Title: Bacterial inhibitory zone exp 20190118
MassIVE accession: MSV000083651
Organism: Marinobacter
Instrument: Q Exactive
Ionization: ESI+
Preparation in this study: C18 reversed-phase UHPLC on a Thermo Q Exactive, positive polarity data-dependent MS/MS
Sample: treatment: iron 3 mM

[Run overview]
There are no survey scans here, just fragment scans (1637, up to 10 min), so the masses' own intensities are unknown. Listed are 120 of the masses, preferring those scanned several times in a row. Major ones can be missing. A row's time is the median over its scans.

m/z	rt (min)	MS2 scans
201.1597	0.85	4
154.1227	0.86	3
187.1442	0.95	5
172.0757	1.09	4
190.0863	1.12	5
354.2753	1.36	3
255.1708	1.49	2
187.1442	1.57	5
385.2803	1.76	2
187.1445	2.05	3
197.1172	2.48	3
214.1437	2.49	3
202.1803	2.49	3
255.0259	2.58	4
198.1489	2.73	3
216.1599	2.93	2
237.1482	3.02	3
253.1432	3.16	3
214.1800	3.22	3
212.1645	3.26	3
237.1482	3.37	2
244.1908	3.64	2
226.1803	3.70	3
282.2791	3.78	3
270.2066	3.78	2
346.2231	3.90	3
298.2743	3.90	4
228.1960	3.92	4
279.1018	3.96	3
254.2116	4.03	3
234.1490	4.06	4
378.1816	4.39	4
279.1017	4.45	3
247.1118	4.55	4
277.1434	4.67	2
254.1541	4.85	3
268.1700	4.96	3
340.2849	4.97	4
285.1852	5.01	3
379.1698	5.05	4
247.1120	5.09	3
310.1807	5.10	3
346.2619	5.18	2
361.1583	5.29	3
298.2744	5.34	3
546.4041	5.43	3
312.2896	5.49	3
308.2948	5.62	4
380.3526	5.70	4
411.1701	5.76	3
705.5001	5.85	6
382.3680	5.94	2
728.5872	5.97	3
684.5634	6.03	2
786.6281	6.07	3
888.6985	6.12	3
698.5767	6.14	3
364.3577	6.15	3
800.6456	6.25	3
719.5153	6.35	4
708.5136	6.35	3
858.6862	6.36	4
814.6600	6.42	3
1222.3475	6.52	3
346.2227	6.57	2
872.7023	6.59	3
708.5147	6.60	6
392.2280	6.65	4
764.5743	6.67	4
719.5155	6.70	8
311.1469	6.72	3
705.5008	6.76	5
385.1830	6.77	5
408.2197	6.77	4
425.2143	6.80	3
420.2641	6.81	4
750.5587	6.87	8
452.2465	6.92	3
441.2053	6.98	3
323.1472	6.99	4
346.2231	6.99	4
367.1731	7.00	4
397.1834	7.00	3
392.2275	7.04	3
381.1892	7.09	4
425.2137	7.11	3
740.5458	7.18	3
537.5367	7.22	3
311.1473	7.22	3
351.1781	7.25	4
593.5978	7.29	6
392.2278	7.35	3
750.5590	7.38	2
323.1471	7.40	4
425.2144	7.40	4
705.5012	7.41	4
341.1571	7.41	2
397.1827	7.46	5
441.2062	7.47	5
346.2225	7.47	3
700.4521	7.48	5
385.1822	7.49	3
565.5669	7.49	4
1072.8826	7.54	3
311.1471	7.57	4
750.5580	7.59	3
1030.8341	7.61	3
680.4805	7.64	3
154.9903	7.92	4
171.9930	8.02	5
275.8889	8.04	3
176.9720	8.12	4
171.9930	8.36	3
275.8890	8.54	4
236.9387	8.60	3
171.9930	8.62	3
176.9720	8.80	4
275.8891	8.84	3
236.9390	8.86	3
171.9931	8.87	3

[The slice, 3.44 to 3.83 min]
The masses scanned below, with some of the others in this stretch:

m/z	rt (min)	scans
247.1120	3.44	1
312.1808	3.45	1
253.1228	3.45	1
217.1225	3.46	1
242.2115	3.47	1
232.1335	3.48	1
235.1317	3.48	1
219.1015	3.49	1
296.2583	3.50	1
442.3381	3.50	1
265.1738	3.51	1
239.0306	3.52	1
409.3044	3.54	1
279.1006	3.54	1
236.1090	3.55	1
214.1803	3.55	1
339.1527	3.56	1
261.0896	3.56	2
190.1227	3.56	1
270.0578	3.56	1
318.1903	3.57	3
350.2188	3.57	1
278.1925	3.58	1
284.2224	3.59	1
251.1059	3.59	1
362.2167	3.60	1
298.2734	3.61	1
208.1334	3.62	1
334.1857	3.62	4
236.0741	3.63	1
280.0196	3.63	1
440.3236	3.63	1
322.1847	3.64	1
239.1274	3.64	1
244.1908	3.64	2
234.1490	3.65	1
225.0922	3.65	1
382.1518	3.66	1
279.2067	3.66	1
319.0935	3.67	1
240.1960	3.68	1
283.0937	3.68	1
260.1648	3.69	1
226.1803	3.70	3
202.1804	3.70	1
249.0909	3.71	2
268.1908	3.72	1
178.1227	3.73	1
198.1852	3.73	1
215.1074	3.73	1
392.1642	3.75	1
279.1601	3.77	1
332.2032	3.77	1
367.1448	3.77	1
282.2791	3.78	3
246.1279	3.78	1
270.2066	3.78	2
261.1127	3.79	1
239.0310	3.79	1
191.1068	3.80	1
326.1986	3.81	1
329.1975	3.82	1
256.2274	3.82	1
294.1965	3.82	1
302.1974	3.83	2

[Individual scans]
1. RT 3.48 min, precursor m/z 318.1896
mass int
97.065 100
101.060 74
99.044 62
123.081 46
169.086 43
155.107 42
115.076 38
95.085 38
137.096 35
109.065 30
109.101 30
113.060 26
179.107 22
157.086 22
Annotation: Likely formula C15H24O6 ([M+NH4]+, ion C15H28NO6+). Estimated probability 0.92.
Peak formulas, by exact mass: 95.085 = C7H11+; 97.065 = C6H9O+; 99.044 = C5H7O2+; 101.060 = C5H9O2+; 109.065 = C7H9O+; 109.101 = C8H13+; 113.060 = C6H9O2+; 115.076 = C6H11O2+; 137.096 = C9H13O+; 155.107 = C9H15O2+; 157.086 = C8H13O3+; 169.086 = C9H13O3+

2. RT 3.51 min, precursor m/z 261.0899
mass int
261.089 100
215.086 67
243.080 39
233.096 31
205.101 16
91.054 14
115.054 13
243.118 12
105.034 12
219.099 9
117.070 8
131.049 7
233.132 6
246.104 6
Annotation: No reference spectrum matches. Ranked ion formulas (unconfirmed): C18H13O2+, score 0.83; C10H17N2O4S+, score 0.16. Under C18H13O2+: peaks explained: 243.080 C18H11O+, 233.096 C17H13O+, 215.086 C17H11+, 205.101 C16H13+, 131.049 C9H7O+, 115.054 C9H7+, 105.034 C7H5O+, 91.054 C7H7+. Precursor loses H2O to 243.080, CO to 233.096, CH2O2 to 215.086.

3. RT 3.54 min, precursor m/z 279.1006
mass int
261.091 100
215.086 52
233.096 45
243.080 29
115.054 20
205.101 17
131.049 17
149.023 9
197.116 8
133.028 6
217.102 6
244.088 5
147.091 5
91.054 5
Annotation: Likely formula C18H14O3 ([M+H]+, ion C18H15O3+). Estimated probability 0.87.
Peak formulas, by exact mass: 91.054 = C7H7+; 115.054 = C9H7+; 131.049 = C9H7O+; 133.028 = C8H5O2+; 149.023 = C8H5O3+; 205.101 = C16H13+ (C2H2O3 lost); 215.086 = C17H11+ (CH2O2 + H2O lost); 217.102 = C17H13+ (CH2O3 lost); 233.096 = C17H13O+ (CH2O2 lost); 243.080 = C18H11O+ (2 H2O lost); 261.091 = C18H13O2+ (H2O lost)

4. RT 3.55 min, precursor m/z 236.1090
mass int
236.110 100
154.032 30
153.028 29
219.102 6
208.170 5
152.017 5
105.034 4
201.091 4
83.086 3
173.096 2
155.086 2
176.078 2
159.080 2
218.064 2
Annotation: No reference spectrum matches. Formula: undetermined. Small ions: 83.086 C6H11+.

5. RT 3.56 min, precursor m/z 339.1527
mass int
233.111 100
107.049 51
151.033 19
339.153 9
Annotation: Likely formula C20H22N2OS ([M+H]+, ion C20H23N2OS+). Estimated probability 0.99.
Peak formulas, by exact mass: 107.049 = C7H7O+; 151.033 = C7H7N2S+; 233.111 = C13H17N2S+; 339.153 = precursor

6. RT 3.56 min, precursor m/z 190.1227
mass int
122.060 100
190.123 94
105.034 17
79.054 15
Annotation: Tentatively N-cyclopentylbenzamide, O=C(NC1CCCC1)c1ccccc1 (C12H15NO, [M+H]+). Estimated probability 0.66.
Peak formulas, by exact mass: 79.054 = C6H7+; 105.034 = C7H5O+ (C5H11N lost); 122.060 = C7H8NO+ (C5H8 lost); 190.123 = precursor
Candidates for C12H15NO [M+H]+, with the chance of each: N-cyclopentylbenzamide, O=C(NC1CCCC1)c1ccccc1 (66%); not listed (34%)

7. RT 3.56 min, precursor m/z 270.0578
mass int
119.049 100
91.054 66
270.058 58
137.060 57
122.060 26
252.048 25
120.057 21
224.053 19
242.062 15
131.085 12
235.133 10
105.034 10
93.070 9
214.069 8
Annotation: Likely formula C15H11NO2S ([M+H]+, ion C15H12NO2S+). Estimated probability 0.96.
Peak formulas, by exact mass: 91.054 = C7H7+; 105.034 = C7H5O+; 119.049 = C8H7O+; 120.057 = C8H8O+•; 122.060 = C7H8NO+; 214.069 = C13H12NS+ (C2O2 lost); 224.053 = C14H10NS+ (CH2O2 lost); 252.048 = C15H10NOS+ (H2O lost); 270.058 = precursor
Candidates for C15H11NO2S [M+H]+, with the chance of each: O=C(COc1nc2ccccc2s1)c1ccccc1 (in silico) (9%); 3-phenacyl-1,3-benzothiazol-2-one, O=C(Cn1c(=O)sc2ccccc21)c1ccccc1 (5%); not listed (86%)

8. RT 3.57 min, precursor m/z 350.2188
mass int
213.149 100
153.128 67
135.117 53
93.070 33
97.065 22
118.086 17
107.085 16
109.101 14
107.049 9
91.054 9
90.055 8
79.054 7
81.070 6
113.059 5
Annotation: Likely formula C16H28O7 ([M+NH4]+, ion C16H32NO7+). Estimated probability 0.95.
Peak formulas, by exact mass: 79.054 = C6H7+; 81.070 = C6H9+; 91.054 = C7H7+; 93.070 = C7H9+; 97.065 = C6H9O+; 107.049 = C7H7O+; 107.085 = C8H11+; 109.101 = C8H13+; 113.059 = C6H9O2+; 135.117 = C10H15+; 153.128 = C10H17O+; 213.149 = C12H21O3+

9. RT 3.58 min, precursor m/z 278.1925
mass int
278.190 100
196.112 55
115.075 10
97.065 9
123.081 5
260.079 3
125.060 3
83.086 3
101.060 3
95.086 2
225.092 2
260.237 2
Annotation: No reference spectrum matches. Formula: undetermined. Small ions: 83.086 C6H11+.

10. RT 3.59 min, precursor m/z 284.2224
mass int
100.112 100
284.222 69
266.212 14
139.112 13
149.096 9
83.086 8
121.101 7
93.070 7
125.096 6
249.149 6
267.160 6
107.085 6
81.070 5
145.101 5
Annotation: Ion formula C16H30NO3+; adduct and structure open. Estimated probability 1.00.
Peak formulas, by exact mass: 81.070 = C6H9+; 83.086 = C6H11+; 93.070 = C7H9+; 100.112 = C6H14N+; 107.085 = C8H11+; 121.101 = C9H13+; 125.096 = C8H13O+; 139.112 = C9H15O+; 145.101 = C11H13+; 149.096 = C10H13O+; 266.212 = C16H28NO2+ (H2O lost); 284.222 = precursor

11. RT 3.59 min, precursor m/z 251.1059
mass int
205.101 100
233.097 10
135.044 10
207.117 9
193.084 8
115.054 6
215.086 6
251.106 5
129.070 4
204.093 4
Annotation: Best ion formula, uncertain: C9H19N2O4S+. Estimated probability 0.56.
Peak formulas, by exact mass: 115.054 = C9H7+; 135.044 = C8H7O2+; 205.101 = C8H17N2O2S+ (CH2O2 lost); 207.117 = C8H19N2O2S+ (CO2 lost); 215.086 = C9H15N2O2S+ (2 H2O lost); 251.106 = precursor

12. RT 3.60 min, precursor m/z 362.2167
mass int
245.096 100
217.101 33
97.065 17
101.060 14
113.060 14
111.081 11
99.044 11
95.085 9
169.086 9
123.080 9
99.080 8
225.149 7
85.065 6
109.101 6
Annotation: Ion formula C17H32NO7+; adduct and structure open. This scan alone may not settle the call. Much of the strong signal is not assigned to this ion.

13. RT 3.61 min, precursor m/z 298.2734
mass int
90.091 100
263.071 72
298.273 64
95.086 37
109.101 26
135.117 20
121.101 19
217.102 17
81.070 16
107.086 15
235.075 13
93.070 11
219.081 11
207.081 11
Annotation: Ion formula C18H36NO2+; adduct and structure open. Estimated probability 0.99.
Peak formulas, by exact mass: 81.070 = C6H9+; 90.091 = C4H12NO+; 93.070 = C7H9+; 95.086 = C7H11+; 107.086 = C8H11+; 109.101 = C8H13+; 121.101 = C9H13+; 135.117 = C10H15+; 298.273 = precursor

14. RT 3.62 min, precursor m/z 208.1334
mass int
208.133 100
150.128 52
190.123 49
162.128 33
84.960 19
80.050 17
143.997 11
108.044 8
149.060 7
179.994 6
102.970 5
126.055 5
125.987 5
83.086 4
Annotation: Ion formula C12H18NO2+; adduct and structure open. Estimated probability 0.99.
Peak formulas, by exact mass: 80.050 = C5H6N+; 83.086 = C6H11+; 108.044 = C6H6NO+; 126.055 = C6H8NO2+ (C6H10 lost); 149.060 = C9H9O2+ (C3H9N lost); 150.128 = C10H16N+ (C2H2O2 lost); 162.128 = C11H16N+ (CH2O2 lost); 190.123 = C12H16NO+ (H2O lost); 208.133 = precursor

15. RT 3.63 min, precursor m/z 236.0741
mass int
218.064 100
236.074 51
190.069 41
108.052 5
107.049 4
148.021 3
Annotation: Likely formula C12H13NO2S ([M+H]+, ion C12H14NO2S+). Estimated probability 0.99. Class: Benzothiazoles.
Peak formulas, by exact mass: 190.069 = C11H12NS+ (CH2O2 lost); 218.064 = C12H12NOS+ (H2O lost); 236.074 = precursor
Candidates for C12H13NO2S [M+H]+, with the chance of each: 5-(1,3-benzothiazol-2-yl)pentanoic acid, O=C(O)CCCCc1nc2ccccc2s1 (39%); not listed (61%)

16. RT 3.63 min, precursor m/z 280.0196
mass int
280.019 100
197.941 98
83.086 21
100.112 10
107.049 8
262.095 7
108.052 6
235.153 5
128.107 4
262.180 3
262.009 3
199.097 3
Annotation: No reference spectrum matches. Ranked ion formulas (unconfirmed): C13H11ClNO2S+, score 0.53. Top candidate: [M+H]+ of C13H10ClNO2S.

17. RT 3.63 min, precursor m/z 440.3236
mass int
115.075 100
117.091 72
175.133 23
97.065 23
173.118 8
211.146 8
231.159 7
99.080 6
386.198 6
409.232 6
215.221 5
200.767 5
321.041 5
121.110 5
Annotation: Likely formula C21H42O8 ([M+NH4]+, ion C21H46NO8+). Estimated probability 0.96. Class: Organooxygen compounds.
Peak formulas, by exact mass: 97.065 = C6H9O+; 99.080 = C6H11O+; 115.075 = C6H11O2+; 117.091 = C6H13O2+; 173.118 = C9H17O3+; 175.133 = C9H19O3+; 231.159 = C12H23O4+
Candidates for C21H42O8 [M+NH4]+, with the chance of each: CC(O)COC(C)COC(C)COC(C)COC(C)COC(C)COCC1CO1 (in silico) (13%); not listed (87%)

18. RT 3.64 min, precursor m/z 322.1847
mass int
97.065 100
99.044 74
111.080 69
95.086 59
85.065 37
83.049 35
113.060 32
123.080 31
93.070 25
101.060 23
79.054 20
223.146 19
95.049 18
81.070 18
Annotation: Likely formula C14H24O7 ([M+NH4]+, ion C14H28NO7+). Estimated probability 0.73.
Peak formulas, by exact mass: 79.054 = C6H7+; 81.070 = C6H9+; 83.049 = C5H7O+; 85.065 = C5H9O+; 93.070 = C7H9+; 95.049 = C6H7O+; 95.086 = C7H11+; 97.065 = C6H9O+; 99.044 = C5H7O2+; 101.060 = C5H9O2+; 111.080 = C7H11O+; 113.060 = C6H9O2+

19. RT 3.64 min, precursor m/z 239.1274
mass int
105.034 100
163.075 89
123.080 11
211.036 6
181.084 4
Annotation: Likely formula C13H18O4 ([M+H]+, ion C13H19O4+). Estimated probability 0.97.
Peak formulas, by exact mass: 105.034 = C7H5O+; 163.075 = C10H11O2+ (C3H8O2 lost)

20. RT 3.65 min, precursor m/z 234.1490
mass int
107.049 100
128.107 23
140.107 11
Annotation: Ion formula C14H20NO2+; adduct and structure open. Estimated probability 0.99.
Peak formulas, by exact mass: 107.049 = C7H7O+; 128.107 = C7H14NO+; 140.107 = C8H14NO+ (C6H6O lost)

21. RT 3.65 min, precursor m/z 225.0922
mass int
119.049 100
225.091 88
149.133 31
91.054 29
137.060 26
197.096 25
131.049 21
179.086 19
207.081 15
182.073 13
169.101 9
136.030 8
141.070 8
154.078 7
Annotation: Likely formula C15H12O2 ([M+H]+, ion C15H13O2+). Estimated probability 0.76.
Peak formulas, by exact mass: 91.054 = C7H7+; 119.049 = C8H7O+; 131.049 = C9H7O+ (C6H6O lost); 137.060 = C8H9O2+ (C7H4 lost); 141.070 = C11H9+ (C4H4O2 lost); 169.101 = C13H13+ (C2O2 lost); 179.086 = C14H11+ (CH2O2 lost); 182.073 = C13H10O+•; 197.096 = C14H13O+ (CO lost); 207.081 = C15H11O+ (H2O lost); 225.091 = precursor

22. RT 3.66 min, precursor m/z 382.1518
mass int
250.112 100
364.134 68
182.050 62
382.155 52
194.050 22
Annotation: Best ion formula, uncertain: C16H24N5O4S+. Estimated probability 0.73.
Peak formulas, by exact mass: 182.050 = C6H8N5S+; 194.050 = C7H8N5S+; 250.112 = C11H16N5S+; 382.155 = precursor
Candidates for C16H23N5O4S [M+H]+, with the chance of each: CSc1nc(NCC=C(C)C)c2ncn(C3OC(CO)C(O)C3O)c2n1 (24%); C=C(C)CCNc1nc(SC)nc2c1ncn2C1OC(CO)C(O)C1O (14%); CSc1nc(NC=CC(C)C)c2ncn(C3OC(CO)C(O)C3O)c2n1 (3%); not listed (59%)

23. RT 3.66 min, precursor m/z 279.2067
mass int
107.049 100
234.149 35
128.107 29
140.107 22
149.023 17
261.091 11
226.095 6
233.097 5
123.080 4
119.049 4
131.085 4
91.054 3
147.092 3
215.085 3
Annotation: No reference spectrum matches. Ranked ion formulas (unconfirmed): C16H27N2O2+, score 0.28. Precursor loses C2H7N to 234.149.

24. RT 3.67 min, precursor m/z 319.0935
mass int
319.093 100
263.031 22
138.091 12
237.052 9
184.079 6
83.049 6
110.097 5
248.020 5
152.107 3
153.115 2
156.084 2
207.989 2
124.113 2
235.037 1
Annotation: Likely formula C16H18N2OS2 ([M+H]+, ion C16H19N2OS2+). Estimated probability 0.98. Class: Benzothiazoles.
Peak formulas, by exact mass: 83.049 = C5H7O+; 110.097 = C7H12N+; 124.113 = C8H14N+; 138.091 = C8H12NO+; 152.107 = C9H14NO+; 156.084 = C8H14NS+; 184.079 = C9H14NOS+; 207.989 = C9H6NOS2+; 235.037 = C11H11N2S2+ (C5H8O lost); 237.052 = C11H13N2S2+ (C5H6O lost); 248.020 = C12H10NOS2+ (C4H9N lost); 263.031 = C12H11N2OS2+ (C4H8 lost); 319.093 = precursor

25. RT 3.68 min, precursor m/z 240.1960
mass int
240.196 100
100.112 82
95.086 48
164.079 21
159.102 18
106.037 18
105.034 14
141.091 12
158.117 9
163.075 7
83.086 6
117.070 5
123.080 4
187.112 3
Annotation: Best ion formula, uncertain: C14H26NO2+. Estimated probability 0.88.
Peak formulas, by exact mass: 83.086 = C6H11+; 95.086 = C7H11+; 100.112 = C6H14N+; 105.034 = C7H5O+; 117.070 = C9H9+; 141.091 = C8H13O2+ (C6H13N lost); 158.117 = C8H16NO2+ (C6H10 lost); 240.196 = precursor

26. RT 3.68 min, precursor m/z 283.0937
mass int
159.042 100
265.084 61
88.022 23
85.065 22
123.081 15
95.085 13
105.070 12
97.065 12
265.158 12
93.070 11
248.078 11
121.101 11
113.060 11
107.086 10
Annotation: Best ion formula, uncertain: C15H16NaO4+. This ion alone may not settle the call. Estimated probability 0.89.
Peak formulas, by exact mass: 85.065 = C5H9O+; 93.070 = C7H9+; 95.085 = C7H11+; 97.065 = C6H9O+; 105.070 = C8H9+; 107.086 = C8H11+; 113.060 = C6H9O2+; 121.101 = C9H13+; 159.042 = C8H8NaO2+; 265.084 = C15H14NaO3+ (H2O lost)

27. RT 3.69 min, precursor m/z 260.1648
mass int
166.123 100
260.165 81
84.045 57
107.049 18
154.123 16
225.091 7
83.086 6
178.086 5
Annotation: Ion formula C16H22NO2+; adduct and structure open. Estimated probability 1.00.
Peak formulas, by exact mass: 83.086 = C6H11+; 84.045 = C4H6NO+; 107.049 = C7H7O+; 154.123 = C9H16NO+; 166.123 = C10H16NO+ (C6H6O lost); 178.086 = C10H12NO2+ (C6H10 lost); 260.165 = precursor

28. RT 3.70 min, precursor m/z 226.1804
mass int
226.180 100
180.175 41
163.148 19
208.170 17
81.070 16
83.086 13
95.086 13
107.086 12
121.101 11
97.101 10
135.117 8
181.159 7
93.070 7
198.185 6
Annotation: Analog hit: Brassylic acid | O=C(O)CCCCCCCCCCCC(=O)O | [M+H-H2O]+ | delta -0.9840 | +HN -O. Ion formula C13H24NO2+. Reads as O replaced by NH (such as acid to amide). The scaffold is a hypothesis.
Peak formulas, by exact mass: 81.070 = C6H9+; 83.086 = C6H11+; 93.070 = C7H9+; 95.086 = C7H11+; 97.101 = C7H13+; 107.086 = C8H11+; 121.101 = C9H13+; 135.117 = C10H15+ (C3H9NO2 lost); 163.148 = C12H19+ (CH5NO2 lost); 180.175 = C12H22N+ (CH2O2 lost); 181.159 = C12H21O+ (CH3NO lost); 208.170 = C13H22NO+ (H2O lost); 226.180 = precursor

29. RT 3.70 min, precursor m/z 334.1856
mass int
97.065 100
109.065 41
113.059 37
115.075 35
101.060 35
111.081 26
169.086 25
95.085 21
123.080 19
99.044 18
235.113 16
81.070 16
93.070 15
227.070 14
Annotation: Likely formula C15H24O7 ([M+NH4]+, ion C15H28NO7+). Estimated probability 0.90.
Peak formulas, by exact mass: 81.070 = C6H9+; 93.070 = C7H9+; 95.085 = C7H11+; 97.065 = C6H9O+; 99.044 = C5H7O2+; 101.060 = C5H9O2+; 109.065 = C7H9O+; 111.081 = C7H11O+; 113.059 = C6H9O2+; 115.075 = C6H11O2+; 169.086 = C9H13O3+

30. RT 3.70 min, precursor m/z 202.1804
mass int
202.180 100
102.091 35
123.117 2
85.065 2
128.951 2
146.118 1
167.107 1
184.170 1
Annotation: Neutral formula C11H23NO2 ([M+H]+); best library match 4-Hydroxy-1-(2-hydroxyethyl)-2,2,6,6-tetramethylpiperidine, SMILES CC1(C)CC(O)CC(C)(C)N1CCO.
Peak formulas, by exact mass: 85.065 = C5H9O+; 102.091 = C5H12NO+; 123.117 = C9H15+; 146.118 = C7H16NO2+ (C4H8 lost); 202.180 = precursor

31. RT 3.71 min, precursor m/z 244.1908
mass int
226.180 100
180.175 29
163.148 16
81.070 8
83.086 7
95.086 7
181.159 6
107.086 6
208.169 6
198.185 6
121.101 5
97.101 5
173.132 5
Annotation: Likely formula C13H25NO3 ([M+H]+, ion C13H26NO3+). Estimated probability 0.99. Class: Fatty Acyls.
Peak formulas, by exact mass: 81.070 = C6H9+; 83.086 = C6H11+; 95.086 = C7H11+; 97.101 = C7H13+; 107.086 = C8H11+; 121.101 = C9H13+; 163.148 = C12H19+; 173.132 = C13H17+; 180.175 = C12H22N+ (CH2O2 + H2O lost); 181.159 = C12H21O+ (CH5NO2 lost); 198.185 = C12H24NO+ (CH2O2 lost); 208.169 = C13H22NO+ (2 H2O lost); 226.180 = C13H24NO2+ (H2O lost)
Candidates for C13H25NO3 [M+H]+, with the chance of each: 13-amino-13-oxotridecanoic acid, NC(=O)CCCCCCCCCCCC(=O)O (in silico) (21%); not listed (79%)

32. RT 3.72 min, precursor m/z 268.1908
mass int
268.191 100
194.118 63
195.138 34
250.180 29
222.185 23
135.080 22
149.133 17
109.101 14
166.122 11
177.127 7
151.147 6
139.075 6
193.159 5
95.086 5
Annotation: Likely formula C15H25NO3 ([M+H]+, ion C15H26NO3+). Estimated probability 0.87.
Peak formulas, by exact mass: 95.086 = C7H11+; 109.101 = C8H13+; 135.080 = C9H11O+; 139.075 = C8H11O2+; 149.133 = C11H17+; 151.147 = C11H19+; 166.122 = C10H16NO+; 177.127 = C12H17O+ (C3H9NO2 lost); 193.159 = C13H21O+ (C2H5NO2 lost); 194.118 = C11H16NO2+ (C4H10O lost); 195.138 = C12H19O2+ (C3H7NO lost); 222.185 = C14H24NO+ (CH2O2 lost); 250.180 = C15H24NO2+ (H2O lost); 268.191 = precursor

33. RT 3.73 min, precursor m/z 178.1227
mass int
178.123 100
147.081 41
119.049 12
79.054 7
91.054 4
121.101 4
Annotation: Ion formula C11H16NO+; adduct and structure open. Estimated probability 1.00.
Peak formulas, by exact mass: 79.054 = C6H7+ (C5H9NO lost); 91.054 = C7H7+ (C4H9NO lost); 119.049 = C8H7O+ (C3H9N lost); 121.101 = C9H13+ (C2H3NO lost); 147.081 = C10H11O+ (CH5N lost); 178.123 = precursor

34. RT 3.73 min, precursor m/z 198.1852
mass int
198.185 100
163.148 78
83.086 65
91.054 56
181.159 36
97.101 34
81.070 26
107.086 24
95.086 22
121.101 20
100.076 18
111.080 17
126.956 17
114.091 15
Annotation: Ion formula C12H24NO+; adduct and structure open. Estimated probability 1.00.
Peak formulas, by exact mass: 81.070 = C6H9+; 83.086 = C6H11+; 91.054 = C7H7+; 95.086 = C7H11+; 97.101 = C7H13+; 100.076 = C5H10NO+ (C7H14 lost); 107.086 = C8H11+; 111.080 = C7H11O+ (C5H13N lost); 114.091 = C6H12NO+ (C6H12 lost); 121.101 = C9H13+; 163.148 = C12H19+ (H2O + NH3 lost); 181.159 = C12H21O+ (NH3 lost); 198.185 = precursor

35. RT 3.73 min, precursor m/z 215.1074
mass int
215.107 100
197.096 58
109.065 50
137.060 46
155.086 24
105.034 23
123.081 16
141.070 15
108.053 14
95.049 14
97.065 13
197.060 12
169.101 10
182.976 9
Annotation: Likely formula C14H14O2 ([M+H]+, ion C14H15O2+). Estimated probability 0.82.
Peak formulas, by exact mass: 95.049 = C6H7O+; 97.065 = C6H9O+; 105.034 = C7H5O+; 109.065 = C7H9O+; 137.060 = C8H9O2+ (C6H6 lost); 141.070 = C11H9+ (C3H6O2 lost); 155.086 = C12H11+ (C2H4O2 lost); 169.101 = C13H13+ (CH2O2 lost); 197.096 = C14H13O+ (H2O lost); 215.107 = precursor

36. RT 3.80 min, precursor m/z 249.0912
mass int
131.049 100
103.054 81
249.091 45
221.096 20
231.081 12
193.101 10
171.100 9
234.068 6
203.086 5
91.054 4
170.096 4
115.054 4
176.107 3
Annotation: Ion formula C17H13O2+; adduct and structure open. Estimated probability 1.00.
Peak formulas, by exact mass: 91.054 = C7H7+; 103.054 = C8H7+; 131.049 = C9H7O+; 193.101 = C15H13+ (C2O2 lost); 203.086 = C16H11+ (CH2O2 lost); 221.096 = C16H13O+ (CO lost); 231.081 = C17H11O+ (H2O lost); 249.091 = precursor

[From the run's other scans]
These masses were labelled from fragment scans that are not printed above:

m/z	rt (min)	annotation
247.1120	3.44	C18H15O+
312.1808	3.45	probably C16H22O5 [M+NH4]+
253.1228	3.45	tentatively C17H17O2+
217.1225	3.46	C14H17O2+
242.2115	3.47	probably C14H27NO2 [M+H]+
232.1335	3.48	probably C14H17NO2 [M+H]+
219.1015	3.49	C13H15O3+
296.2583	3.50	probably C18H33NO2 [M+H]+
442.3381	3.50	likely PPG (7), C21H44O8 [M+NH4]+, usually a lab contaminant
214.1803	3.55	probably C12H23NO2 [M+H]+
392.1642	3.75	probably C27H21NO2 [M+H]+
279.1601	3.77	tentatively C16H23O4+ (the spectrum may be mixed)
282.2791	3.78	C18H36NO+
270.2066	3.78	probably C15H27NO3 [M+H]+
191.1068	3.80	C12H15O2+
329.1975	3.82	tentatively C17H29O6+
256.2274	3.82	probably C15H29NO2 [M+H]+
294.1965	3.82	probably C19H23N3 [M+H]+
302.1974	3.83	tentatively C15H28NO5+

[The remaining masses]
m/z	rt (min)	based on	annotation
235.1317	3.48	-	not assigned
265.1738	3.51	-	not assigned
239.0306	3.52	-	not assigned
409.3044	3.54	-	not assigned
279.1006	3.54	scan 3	probably C18H14O3 [M+H]+
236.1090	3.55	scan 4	not assigned
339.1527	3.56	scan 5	probably C20H22N2OS [M+H]+
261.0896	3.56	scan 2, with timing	probably [M+H-H2O]+ of the molecule that gives 279.1006 (C18H14O3)
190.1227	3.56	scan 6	tentatively N-cyclopentylbenzamide, C12H15NO [M+H]+
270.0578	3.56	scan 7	probably C15H11NO2S [M+H]+
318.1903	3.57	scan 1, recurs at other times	probably C15H24O6 [M+NH4]+ (perhaps background, or a peak's tail)
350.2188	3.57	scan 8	probably C16H28O7 [M+NH4]+
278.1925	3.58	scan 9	not assigned
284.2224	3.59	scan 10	C16H30NO3+
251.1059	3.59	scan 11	tentatively C9H19N2O4S+
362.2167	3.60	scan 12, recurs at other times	probably C17H32NO7+ (the spectrum may be mixed) (perhaps background, or a peak's tail)
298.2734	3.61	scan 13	C18H36NO2+
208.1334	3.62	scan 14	C12H18NO2+
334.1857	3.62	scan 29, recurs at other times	probably C15H24O7 [M+NH4]+ (perhaps background, or a peak's tail)
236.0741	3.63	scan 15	probably C12H13NO2S [M+H]+
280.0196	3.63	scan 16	not assigned
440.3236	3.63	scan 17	probably C21H42O8 [M+NH4]+
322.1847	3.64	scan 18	probably C14H24O7 [M+NH4]+
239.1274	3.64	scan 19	probably C13H18O4 [M+H]+
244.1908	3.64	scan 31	probably C13H25NO3 [M+H]+
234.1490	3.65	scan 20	C14H20NO2+
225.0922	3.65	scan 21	probably C15H12O2 [M+H]+
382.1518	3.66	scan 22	tentatively C16H24N5O4S+
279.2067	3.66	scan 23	not assigned
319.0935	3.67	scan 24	probably C16H18N2OS2 [M+H]+
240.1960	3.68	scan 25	tentatively C14H26NO2+
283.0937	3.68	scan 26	tentatively C15H16NaO4+
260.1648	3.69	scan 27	C16H22NO2+
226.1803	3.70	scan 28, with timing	probably [M+H-H2O]+ of the molecule that gives 244.1908 (C13H25NO3)
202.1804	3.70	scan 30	putatively 4-Hydroxy-1-(2-hydroxyethyl)-2,2,6,6-tetramethylpiperidine, C11H23NO2 [M+H]+, usually a lab contaminant
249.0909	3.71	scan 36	C17H13O2+
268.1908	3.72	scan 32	probably C15H25NO3 [M+H]+
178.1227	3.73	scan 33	C11H16NO+
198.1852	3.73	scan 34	C12H24NO+
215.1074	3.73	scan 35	probably C14H14O2 [M+H]+
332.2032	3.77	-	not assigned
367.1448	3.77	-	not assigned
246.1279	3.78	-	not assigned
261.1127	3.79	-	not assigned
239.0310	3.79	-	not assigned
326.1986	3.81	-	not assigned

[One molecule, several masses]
- At 3.54 min, 2 masses probably come from one molecule, C18H14O3: 279.1006 [M+H]+ and 261.0896 [M+H-H2O]+.
- At 3.64 min, 2 masses probably come from one molecule, C13H25NO3: 244.1908 [M+H]+ and 226.1803 [M+H-H2O]+.